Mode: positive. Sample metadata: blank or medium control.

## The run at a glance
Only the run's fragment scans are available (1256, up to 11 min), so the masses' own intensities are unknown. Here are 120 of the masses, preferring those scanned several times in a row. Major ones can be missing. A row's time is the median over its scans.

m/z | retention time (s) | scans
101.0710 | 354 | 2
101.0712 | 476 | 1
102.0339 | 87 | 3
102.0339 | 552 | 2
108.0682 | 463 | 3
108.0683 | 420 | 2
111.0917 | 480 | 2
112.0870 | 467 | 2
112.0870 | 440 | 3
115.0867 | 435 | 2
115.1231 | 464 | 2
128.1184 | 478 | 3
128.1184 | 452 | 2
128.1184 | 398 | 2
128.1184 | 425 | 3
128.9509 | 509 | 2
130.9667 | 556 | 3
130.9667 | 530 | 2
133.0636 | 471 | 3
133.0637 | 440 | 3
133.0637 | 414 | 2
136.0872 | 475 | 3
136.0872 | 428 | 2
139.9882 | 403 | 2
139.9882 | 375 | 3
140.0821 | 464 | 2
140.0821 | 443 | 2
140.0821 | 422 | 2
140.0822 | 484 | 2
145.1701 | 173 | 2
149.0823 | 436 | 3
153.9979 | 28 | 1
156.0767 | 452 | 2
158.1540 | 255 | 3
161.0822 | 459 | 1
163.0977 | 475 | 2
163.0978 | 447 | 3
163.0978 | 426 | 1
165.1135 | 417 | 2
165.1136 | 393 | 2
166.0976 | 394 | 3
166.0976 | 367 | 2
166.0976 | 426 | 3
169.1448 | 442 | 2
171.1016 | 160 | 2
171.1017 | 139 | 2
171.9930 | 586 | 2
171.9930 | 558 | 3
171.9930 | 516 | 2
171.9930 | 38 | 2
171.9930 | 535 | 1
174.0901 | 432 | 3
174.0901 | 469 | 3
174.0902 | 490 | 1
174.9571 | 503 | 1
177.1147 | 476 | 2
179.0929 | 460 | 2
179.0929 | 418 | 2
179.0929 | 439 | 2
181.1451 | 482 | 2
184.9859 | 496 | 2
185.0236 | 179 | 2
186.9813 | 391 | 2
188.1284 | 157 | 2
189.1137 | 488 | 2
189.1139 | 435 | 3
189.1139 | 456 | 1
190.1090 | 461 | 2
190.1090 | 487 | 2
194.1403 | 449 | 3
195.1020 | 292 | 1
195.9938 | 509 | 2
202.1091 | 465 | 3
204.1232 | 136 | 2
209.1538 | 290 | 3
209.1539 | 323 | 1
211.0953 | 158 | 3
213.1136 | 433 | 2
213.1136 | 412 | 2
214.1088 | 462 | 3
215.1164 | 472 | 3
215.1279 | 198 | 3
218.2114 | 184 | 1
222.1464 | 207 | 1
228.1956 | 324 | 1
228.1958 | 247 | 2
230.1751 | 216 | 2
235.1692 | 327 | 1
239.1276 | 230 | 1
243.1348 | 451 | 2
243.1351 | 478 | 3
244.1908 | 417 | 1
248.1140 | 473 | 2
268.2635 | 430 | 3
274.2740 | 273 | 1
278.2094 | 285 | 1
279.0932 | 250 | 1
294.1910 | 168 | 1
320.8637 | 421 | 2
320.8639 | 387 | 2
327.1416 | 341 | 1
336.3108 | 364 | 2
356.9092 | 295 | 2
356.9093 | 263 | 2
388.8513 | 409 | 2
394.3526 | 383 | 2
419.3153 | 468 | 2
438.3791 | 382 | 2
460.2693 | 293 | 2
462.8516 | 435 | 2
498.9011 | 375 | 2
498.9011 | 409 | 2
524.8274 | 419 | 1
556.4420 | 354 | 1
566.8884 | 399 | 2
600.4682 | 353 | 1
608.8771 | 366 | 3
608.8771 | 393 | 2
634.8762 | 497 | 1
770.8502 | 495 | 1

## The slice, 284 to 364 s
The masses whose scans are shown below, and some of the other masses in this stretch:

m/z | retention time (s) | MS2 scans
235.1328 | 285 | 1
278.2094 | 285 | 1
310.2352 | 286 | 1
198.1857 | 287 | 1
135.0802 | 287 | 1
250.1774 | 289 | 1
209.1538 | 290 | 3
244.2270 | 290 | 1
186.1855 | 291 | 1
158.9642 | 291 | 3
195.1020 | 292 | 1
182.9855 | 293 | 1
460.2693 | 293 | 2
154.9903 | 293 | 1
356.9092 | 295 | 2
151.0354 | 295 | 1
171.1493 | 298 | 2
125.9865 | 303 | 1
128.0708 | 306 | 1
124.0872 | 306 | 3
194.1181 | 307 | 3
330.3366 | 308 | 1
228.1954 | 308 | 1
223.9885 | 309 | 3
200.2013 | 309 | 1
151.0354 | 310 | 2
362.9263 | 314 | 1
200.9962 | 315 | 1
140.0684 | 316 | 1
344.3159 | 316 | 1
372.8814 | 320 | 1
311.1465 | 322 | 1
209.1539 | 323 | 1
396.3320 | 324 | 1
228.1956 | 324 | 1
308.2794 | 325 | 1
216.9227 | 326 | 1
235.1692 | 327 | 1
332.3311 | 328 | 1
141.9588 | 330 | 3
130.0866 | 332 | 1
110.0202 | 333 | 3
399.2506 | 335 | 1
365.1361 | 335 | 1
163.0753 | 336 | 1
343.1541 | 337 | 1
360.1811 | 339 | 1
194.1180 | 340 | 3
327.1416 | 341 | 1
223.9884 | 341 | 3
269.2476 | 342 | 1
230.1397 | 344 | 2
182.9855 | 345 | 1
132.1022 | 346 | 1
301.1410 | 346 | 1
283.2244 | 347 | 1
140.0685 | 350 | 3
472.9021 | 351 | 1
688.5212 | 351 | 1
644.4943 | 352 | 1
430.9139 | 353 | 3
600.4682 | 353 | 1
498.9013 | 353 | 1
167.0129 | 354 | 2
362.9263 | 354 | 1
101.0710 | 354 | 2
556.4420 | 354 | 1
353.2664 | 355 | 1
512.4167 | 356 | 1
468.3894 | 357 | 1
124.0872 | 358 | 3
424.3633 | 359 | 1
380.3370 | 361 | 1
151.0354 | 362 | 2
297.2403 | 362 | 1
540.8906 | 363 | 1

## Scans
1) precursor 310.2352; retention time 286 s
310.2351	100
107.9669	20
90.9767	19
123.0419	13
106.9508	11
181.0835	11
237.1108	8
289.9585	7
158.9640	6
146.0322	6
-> The ion is C16H33NNaO3+. This ion alone may not settle the call.

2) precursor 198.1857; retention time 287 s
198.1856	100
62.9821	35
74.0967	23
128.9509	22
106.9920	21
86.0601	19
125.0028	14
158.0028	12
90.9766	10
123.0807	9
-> The ion is C12H24NO+. A better scan would help confirm this.

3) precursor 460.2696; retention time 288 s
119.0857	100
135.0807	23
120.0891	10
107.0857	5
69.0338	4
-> Best ion formula, uncertain: C26H38NO6+. A better scan would help confirm this.
Fragment ions:
- 107.0857: C8H11+
- 119.0857: C9H11+
- 135.0807: C9H11O+

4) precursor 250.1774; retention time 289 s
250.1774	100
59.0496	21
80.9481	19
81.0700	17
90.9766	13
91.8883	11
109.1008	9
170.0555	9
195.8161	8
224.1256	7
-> The ion is C13H25NNaO2+. This ion alone may not settle the call.

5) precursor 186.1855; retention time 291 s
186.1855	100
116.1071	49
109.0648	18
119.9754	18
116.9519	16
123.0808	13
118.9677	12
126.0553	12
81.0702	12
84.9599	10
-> C11H24NO+; most likely C11H23NO as [M+H]+. No structure assigned.

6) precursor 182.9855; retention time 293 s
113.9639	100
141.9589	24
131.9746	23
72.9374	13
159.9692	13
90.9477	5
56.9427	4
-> Likely inorganic or metal-containing ion.

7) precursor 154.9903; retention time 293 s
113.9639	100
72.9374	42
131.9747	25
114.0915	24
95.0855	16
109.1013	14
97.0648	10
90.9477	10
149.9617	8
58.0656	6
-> Probably not a sample metabolite as such: iron adduct ion, FeC4H7N2O+.

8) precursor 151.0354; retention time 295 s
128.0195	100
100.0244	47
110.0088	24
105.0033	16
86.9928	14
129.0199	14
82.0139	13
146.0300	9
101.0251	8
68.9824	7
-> Probably not a sample metabolite as such: magnesium adduct ion, MgC5H7N2O2+.

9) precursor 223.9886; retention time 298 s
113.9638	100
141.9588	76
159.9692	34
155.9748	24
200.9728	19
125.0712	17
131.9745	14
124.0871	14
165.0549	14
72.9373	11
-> Likely inorganic or metal-containing ion.

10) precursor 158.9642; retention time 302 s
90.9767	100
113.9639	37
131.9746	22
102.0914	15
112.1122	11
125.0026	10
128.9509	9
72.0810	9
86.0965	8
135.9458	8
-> Likely salt cluster ion. A better scan would help confirm this.

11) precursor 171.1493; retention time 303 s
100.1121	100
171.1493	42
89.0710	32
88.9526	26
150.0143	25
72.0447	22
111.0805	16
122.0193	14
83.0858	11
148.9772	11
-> C9H19N2O+; most likely C9H18N2O as [M+H]+. No structure assigned.
Fragment ions:
- 72.0447: C3H6NO+ loss of C6H13N
- 83.0858: C6H11+ loss of C3H8N2O
- 89.0710: C3H9N2O+ loss of C6H10
- 100.1121: C6H14N+ loss of C3H5NO
- 111.0805: C7H11O+ loss of C2H8N2
- 171.1493: C9H19N2O+ precursor

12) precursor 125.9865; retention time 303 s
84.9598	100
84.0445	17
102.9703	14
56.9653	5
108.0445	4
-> Probably not a sample metabolite as such: calcium adduct ion, CaC3H4NO2+.

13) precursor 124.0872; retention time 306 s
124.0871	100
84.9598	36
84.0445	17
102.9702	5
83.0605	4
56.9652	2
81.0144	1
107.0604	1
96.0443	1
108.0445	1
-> Best ion formula, uncertain: C6H10N3+. This spectrum alone may not be enough to confirm it.

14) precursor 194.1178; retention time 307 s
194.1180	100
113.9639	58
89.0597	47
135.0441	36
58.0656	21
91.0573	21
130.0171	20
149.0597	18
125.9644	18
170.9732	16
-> C11H16NO2+; most likely C11H15NO2 as [M+H]+. No structure assigned.

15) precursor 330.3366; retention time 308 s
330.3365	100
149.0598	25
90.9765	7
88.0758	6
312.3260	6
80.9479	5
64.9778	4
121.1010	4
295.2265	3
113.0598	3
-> Best ion formula, uncertain: C20H44NO2+.

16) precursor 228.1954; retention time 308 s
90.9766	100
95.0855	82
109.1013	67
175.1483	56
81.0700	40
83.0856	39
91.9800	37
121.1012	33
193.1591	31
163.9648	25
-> The ion is C13H26NO2+.
Fragment ions:
- 81.0700: C6H9+ loss of C7H17NO2
- 83.0856: C6H11+ loss of C7H15NO2
- 95.0855: C7H11+ loss of C6H15NO2
- 109.1013: C8H13+ loss of C5H13NO2
- 121.1012: C9H13+
- 175.1483: C13H19+ loss of 2 H2O + NH3
- 193.1591: C13H21O+ loss of H2O + NH3

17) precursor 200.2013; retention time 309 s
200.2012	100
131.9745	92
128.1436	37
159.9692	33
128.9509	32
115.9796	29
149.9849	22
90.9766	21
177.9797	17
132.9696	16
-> The ion is C12H26NO+. A better scan would help confirm this. Much of the strong signal is not assigned to this ion.

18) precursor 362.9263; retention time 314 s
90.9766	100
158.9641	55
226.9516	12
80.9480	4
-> Likely salt cluster ion.

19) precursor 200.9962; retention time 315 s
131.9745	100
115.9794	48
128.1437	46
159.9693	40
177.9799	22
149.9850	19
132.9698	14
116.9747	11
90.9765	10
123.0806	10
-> Likely inorganic or metal-containing ion.

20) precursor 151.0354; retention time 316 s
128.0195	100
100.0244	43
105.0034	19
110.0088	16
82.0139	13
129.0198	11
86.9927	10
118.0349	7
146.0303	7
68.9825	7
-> Probably not a sample metabolite as such: magnesium adduct ion, MgC5H7N2O2+.

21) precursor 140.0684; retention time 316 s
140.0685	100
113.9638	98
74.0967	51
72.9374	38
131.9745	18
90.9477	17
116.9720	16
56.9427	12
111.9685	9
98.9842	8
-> No confident formula. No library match.

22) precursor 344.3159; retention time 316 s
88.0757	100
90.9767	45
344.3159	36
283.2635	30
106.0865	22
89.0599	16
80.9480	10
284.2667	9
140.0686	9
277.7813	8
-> Tentatively N,N-bis(2-hydroxyethyl)hexadecanamide, CCCCCCCCCCCCCCCC(=O)N(CCO)CCO or a related isomer (C20H41NO3, [M+H]+).
Fragment ions:
- 88.0757: C4H10NO+
- 106.0865: C4H12NO2+
- 283.2635: C18H35O2+ loss of C2H7NO
- 344.3159: C20H42NO3+ precursor

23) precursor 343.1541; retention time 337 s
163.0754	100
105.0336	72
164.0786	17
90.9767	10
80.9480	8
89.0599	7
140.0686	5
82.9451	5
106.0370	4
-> [M+H]+ of C20H22O5; best candidate, uncertain: Di(propylene glycol) dibenzoate, CC(COCC(C)OC(=O)c1ccccc1)OC(=O)c1ccccc1.
Fragment ions:
- 105.0336: C7H5O+
- 163.0754: C10H11O2+ loss of C10H12O3
Candidates for C20H22O5 [M+H]+, with the chance of each:
- 60% Di(propylene glycol) dibenzoate, CC(COCC(C)OC(=O)c1ccccc1)OC(=O)c1ccccc1
- 11% 2-(2-benzoyloxypropoxy)propyl benzoate, CC(COC(=O)c1ccccc1)OCC(C)OC(=O)c1ccccc1
- 10% 3-(3-benzoyloxypropoxy)propyl benzoate, O=C(OCCCOCCCOC(=O)c1ccccc1)c1ccccc1
- 9% 2-(1-benzoyloxypropan-2-yloxy)propyl benzoate, CC(COC(=O)c1ccccc1)OC(C)COC(=O)c1ccccc1
- 10% not listed

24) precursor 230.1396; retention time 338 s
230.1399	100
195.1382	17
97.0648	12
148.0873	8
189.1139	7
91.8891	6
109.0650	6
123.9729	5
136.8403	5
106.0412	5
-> Small ions: 148.0873 C8H10N3+, 109.0650 C7H9O+, 97.0648 C6H9O+. No confident formula. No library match.

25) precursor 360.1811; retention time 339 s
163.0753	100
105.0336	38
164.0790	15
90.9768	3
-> Appears at about the same time as scan 23, and together they fit one molecule, C20H22O5, as [M+H]+ there and [M+NH4]+ here. [M+NH4]+ of C20H22O5; best candidate, uncertain: Di(propylene glycol) dibenzoate, CC(COCC(C)OC(=O)c1ccccc1)OC(=O)c1ccccc1. Class: Benzene and substituted derivatives.
Fragment ions:
- 105.0336: C7H5O+
- 163.0753: C10H11O2+ loss of C10H15NO3
Candidates for C20H22O5 [M+NH4]+, with the chance of each:
- 63% Di(propylene glycol) dibenzoate, CC(COCC(C)OC(=O)c1ccccc1)OC(=O)c1ccccc1
- 14% 2-(2-benzoyloxypropoxy)propyl benzoate, CC(COC(=O)c1ccccc1)OCC(C)OC(=O)c1ccccc1
- 6% 2-(1-benzoyloxypropan-2-yloxy)propyl benzoate, CC(COC(=O)c1ccccc1)OC(C)COC(=O)c1ccccc1
- 4% 3-(3-benzoyloxypropoxy)propyl benzoate, O=C(OCCCOCCCOC(=O)c1ccccc1)c1ccccc1
- 13% not listed

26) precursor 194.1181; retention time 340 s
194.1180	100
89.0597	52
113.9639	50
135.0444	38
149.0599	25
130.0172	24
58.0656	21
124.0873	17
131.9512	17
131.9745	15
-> Best ion formula, uncertain: C11H16NO2+.

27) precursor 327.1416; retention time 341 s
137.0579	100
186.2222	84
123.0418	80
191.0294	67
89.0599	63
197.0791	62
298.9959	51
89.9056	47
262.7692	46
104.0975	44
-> Best ion formula, uncertain: C14H24NaO7+.

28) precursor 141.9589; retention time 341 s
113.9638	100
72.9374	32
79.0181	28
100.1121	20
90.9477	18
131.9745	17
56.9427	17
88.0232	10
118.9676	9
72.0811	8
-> Likely inorganic or metal-containing ion.

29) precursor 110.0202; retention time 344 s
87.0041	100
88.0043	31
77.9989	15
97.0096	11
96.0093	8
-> Likely inorganic or metal-containing ion.

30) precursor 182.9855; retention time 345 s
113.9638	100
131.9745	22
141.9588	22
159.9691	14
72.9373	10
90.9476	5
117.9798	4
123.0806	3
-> Likely inorganic or metal-containing ion.

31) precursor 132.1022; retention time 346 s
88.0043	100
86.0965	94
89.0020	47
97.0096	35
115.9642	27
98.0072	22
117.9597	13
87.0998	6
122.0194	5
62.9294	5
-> C6H14NO2+; most likely C6H13NO2 as [M+H]+. No structure assigned. Much of the strong signal is not assigned to this ion.

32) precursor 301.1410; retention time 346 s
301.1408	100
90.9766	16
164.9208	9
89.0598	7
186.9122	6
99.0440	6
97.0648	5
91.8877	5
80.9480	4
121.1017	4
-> Best ion formula, uncertain: C16H22NaO4+. A better scan would help confirm this.

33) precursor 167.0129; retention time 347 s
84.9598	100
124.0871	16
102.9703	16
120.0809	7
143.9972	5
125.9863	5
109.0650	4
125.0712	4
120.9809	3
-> Probably not a sample metabolite as such: calcium adduct ion, CaC5H7N2O2+.

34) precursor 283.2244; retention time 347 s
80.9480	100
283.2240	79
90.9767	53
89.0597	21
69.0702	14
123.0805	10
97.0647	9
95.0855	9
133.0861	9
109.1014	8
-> Likely inorganic or metal-containing ion. A better scan would help confirm this.

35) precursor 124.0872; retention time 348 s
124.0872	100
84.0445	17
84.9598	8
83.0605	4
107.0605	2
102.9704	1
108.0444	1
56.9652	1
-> Best ion formula, uncertain: C6H10N3+.

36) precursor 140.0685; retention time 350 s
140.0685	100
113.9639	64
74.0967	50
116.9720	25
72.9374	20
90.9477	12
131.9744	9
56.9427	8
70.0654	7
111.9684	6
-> Small ions: 70.0654 C4H8N+. No confident formula. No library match.

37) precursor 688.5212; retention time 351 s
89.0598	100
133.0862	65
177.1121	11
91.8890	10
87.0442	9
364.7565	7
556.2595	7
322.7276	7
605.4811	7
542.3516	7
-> C34H74NO12+; most likely C34H70O12 as [M+NH4]+. No structure assigned. A better scan would help confirm this.
Fragment ions:
- 87.0442: C4H7O2+
- 89.0598: C4H9O2+
- 133.0862: C6H13O3+
- 177.1121: C8H17O4+
Candidates for C34H70O12 [M+NH4]+, with the chance of each:
- 36% CCCCCCCCCCCCOCCOCCOCCOCCOCCOCCOCCOCCOCCOCCOCCO
- 64% not listed

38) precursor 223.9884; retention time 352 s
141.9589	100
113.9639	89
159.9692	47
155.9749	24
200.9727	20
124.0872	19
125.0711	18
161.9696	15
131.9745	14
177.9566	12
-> Likely inorganic or metal-containing ion.

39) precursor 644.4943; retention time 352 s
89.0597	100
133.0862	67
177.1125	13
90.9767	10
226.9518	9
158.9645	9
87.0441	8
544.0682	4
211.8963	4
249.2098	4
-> Tentatively CCCCCCCCCCCCOCCOCCOCCOCCOCCOCCOCCOCCOCCOCCO or a related isomer (C32H66O11, [M+NH4]+).
Fragment ions:
- 87.0441: C4H7O2+
- 89.0597: C4H9O2+
- 133.0862: C6H13O3+
- 177.1125: C8H17O4+

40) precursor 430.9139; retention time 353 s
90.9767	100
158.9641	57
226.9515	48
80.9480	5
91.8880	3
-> Likely salt cluster ion.

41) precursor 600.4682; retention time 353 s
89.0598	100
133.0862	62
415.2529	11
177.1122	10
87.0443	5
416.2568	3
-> Likely Polidocanol, CCCCCCCCCCCCOCCOCCOCCOCCOCCOCCOCCOCCOCCO or a close isomer (C30H62O10, [M+NH4]+).
Fragment ions:
- 87.0443: C4H7O2+
- 89.0598: C4H9O2+
- 133.0862: C6H13O3+
- 177.1122: C8H17O4+
- 415.2529: C18H39O10+ loss of C12H27N

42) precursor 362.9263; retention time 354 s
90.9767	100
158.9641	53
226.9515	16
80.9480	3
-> Likely salt cluster ion.

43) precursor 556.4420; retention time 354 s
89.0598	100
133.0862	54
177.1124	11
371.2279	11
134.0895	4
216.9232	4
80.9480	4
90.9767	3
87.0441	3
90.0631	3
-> Likely Octaethylene glycol monododecyl ether, CCCCCCCCCCCCOCCOCCOCCOCCOCCOCCOCCOCCO or a close isomer (C28H58O9, [M+NH4]+). Class: Organooxygen compounds.
Fragment ions:
- 89.0598: C4H9O2+
- 133.0862: C6H13O3+
- 177.1124: C8H17O4+
- 371.2279: C16H35O9+ loss of C12H27N

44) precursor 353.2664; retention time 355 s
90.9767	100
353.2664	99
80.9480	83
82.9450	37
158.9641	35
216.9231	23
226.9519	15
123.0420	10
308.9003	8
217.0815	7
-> The ion is C19H38NaO4+. This ion alone may not settle the call. Much of the strong signal is not assigned to this ion.

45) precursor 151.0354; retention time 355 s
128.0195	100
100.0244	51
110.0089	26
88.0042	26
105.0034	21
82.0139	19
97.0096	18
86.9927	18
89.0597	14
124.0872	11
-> Probably not a sample metabolite as such: magnesium adduct ion, MgC5H7N2O2+. A better scan would help confirm this.

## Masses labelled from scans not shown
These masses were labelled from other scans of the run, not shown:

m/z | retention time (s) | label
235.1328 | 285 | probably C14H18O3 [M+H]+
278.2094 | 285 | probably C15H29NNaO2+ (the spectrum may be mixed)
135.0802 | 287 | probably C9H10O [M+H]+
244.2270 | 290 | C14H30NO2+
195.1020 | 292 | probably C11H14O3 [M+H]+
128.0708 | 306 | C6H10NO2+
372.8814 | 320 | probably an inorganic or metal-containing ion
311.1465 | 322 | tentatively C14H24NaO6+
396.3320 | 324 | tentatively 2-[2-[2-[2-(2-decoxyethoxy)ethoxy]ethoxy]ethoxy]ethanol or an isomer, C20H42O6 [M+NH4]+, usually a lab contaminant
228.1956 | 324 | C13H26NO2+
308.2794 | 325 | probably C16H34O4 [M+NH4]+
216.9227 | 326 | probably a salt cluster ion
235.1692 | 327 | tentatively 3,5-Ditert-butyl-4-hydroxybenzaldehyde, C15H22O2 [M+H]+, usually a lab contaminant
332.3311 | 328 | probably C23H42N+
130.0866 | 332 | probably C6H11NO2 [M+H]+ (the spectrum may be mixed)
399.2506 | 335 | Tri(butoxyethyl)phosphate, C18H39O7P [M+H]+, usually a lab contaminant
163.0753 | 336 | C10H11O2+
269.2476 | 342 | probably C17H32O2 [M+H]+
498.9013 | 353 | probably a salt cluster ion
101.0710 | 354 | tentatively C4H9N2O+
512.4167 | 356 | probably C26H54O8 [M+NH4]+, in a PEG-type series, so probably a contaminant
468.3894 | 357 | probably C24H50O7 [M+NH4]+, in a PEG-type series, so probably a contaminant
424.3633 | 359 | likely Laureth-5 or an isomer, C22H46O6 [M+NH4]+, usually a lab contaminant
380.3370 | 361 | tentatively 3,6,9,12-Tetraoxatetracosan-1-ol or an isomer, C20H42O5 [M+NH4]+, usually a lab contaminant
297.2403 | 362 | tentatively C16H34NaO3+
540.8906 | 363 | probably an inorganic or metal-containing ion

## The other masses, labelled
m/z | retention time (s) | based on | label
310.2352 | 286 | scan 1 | probably C16H33NNaO3+
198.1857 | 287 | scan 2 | probably C12H24NO+
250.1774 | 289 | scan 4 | probably C13H25NNaO2+
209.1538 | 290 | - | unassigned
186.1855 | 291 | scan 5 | probably C11H23NO [M+H]+
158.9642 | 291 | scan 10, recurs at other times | probably a salt cluster ion (perhaps background, or a peak's tail)
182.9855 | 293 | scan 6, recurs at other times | probably an inorganic or metal-containing ion (perhaps background, or a peak's tail)
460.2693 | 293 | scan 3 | tentatively C26H38NO6+
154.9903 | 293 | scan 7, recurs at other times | probably an iron adduct ion (perhaps background, or a peak's tail)
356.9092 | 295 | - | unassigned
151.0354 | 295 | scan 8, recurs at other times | probably a magnesium adduct ion (perhaps background, or a peak's tail)
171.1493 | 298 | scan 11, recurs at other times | probably C9H18N2O [M+H]+ (perhaps background, or a peak's tail)
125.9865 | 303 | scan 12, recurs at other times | probably a calcium adduct ion (perhaps background, or a peak's tail)
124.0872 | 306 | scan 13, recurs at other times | tentatively C6H10N3+ (perhaps background, or a peak's tail)
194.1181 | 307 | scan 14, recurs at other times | probably C11H15NO2 [M+H]+ (perhaps background, or a peak's tail)
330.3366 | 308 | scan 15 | tentatively C20H44NO2+
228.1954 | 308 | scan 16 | C13H26NO2+
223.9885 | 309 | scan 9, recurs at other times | probably an inorganic or metal-containing ion (perhaps background, or a peak's tail)
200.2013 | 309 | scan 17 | probably C12H26NO+ (the spectrum may be mixed)
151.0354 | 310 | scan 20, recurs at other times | probably a magnesium adduct ion (perhaps background, or a peak's tail)
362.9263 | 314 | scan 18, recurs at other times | probably a salt cluster ion (perhaps background, or a peak's tail)
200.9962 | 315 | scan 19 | probably an inorganic or metal-containing ion
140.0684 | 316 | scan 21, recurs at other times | unassigned (perhaps background, or a peak's tail)
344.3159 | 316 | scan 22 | tentatively N,N-bis(2-hydroxyethyl)hexadecanamide or an isomer, C20H41NO3 [M+H]+, usually a lab contaminant
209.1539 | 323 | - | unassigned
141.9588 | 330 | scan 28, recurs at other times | probably an inorganic or metal-containing ion (perhaps background, or a peak's tail)
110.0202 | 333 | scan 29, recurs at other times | probably an inorganic or metal-containing ion (perhaps background, or a peak's tail)
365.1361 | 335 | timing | probably [M+Na]+ of the molecule that gives 343.1541 (tentatively Di(propylene glycol) dibenzoate), usually a lab contaminant
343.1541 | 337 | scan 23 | tentatively Di(propylene glycol) dibenzoate, C20H22O5 [M+H]+, usually a lab contaminant
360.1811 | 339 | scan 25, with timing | probably [M+NH4]+ of the molecule that gives 343.1541 (tentatively Di(propylene glycol) dibenzoate), usually a lab contaminant
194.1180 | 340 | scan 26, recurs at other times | tentatively C11H16NO2+ (perhaps background, or a peak's tail)
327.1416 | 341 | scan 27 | tentatively C14H24NaO7+
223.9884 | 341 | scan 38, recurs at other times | probably an inorganic or metal-containing ion (perhaps background, or a peak's tail)
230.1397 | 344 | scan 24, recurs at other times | unassigned (perhaps background, or a peak's tail)
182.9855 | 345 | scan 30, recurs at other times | probably an inorganic or metal-containing ion (perhaps background, or a peak's tail)
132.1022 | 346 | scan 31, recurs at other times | probably C6H13NO2 [M+H]+ (the spectrum may be mixed) (perhaps background, or a peak's tail)
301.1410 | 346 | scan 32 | tentatively C16H22NaO4+
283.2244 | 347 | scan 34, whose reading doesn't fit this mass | unassigned
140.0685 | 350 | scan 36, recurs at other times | unassigned (perhaps background, or a peak's tail)
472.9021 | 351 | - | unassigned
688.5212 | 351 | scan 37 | probably C34H70O12 [M+NH4]+, in a PEG-type series, so probably a contaminant
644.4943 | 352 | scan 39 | tentatively CCCCCCCCCCCCOCCOCCOCCOCCOCCOCCOCCOCCOCCOCCO or an isomer, C32H66O11 [M+NH4]+, usually a lab contaminant
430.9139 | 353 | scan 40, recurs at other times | probably a salt cluster ion (perhaps background, or a peak's tail)
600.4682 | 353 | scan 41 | likely Polidocanol or an isomer, C30H62O10 [M+NH4]+, usually a lab contaminant
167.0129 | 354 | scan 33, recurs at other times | probably a calcium adduct ion (perhaps background, or a peak's tail)
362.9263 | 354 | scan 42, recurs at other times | probably a salt cluster ion (perhaps background, or a peak's tail)
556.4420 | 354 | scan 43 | likely Octaethylene glycol monododecyl ether or an isomer, C28H58O9 [M+NH4]+, usually a lab contaminant
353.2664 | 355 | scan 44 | probably C19H38NaO4+ (the spectrum may be mixed)
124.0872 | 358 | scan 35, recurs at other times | tentatively C6H10N3+ (perhaps background, or a peak's tail)
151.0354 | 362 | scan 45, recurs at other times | probably a magnesium adduct ion (perhaps background, or a peak's tail)

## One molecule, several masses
- At 337 s, 3 masses probably come from one molecule, tentatively Di(propylene glycol) dibenzoate (C20H22O5), usually a lab contaminant: 343.1541 [M+H]+, 365.1361 [M+Na]+ and 360.1811 [M+NH4]+.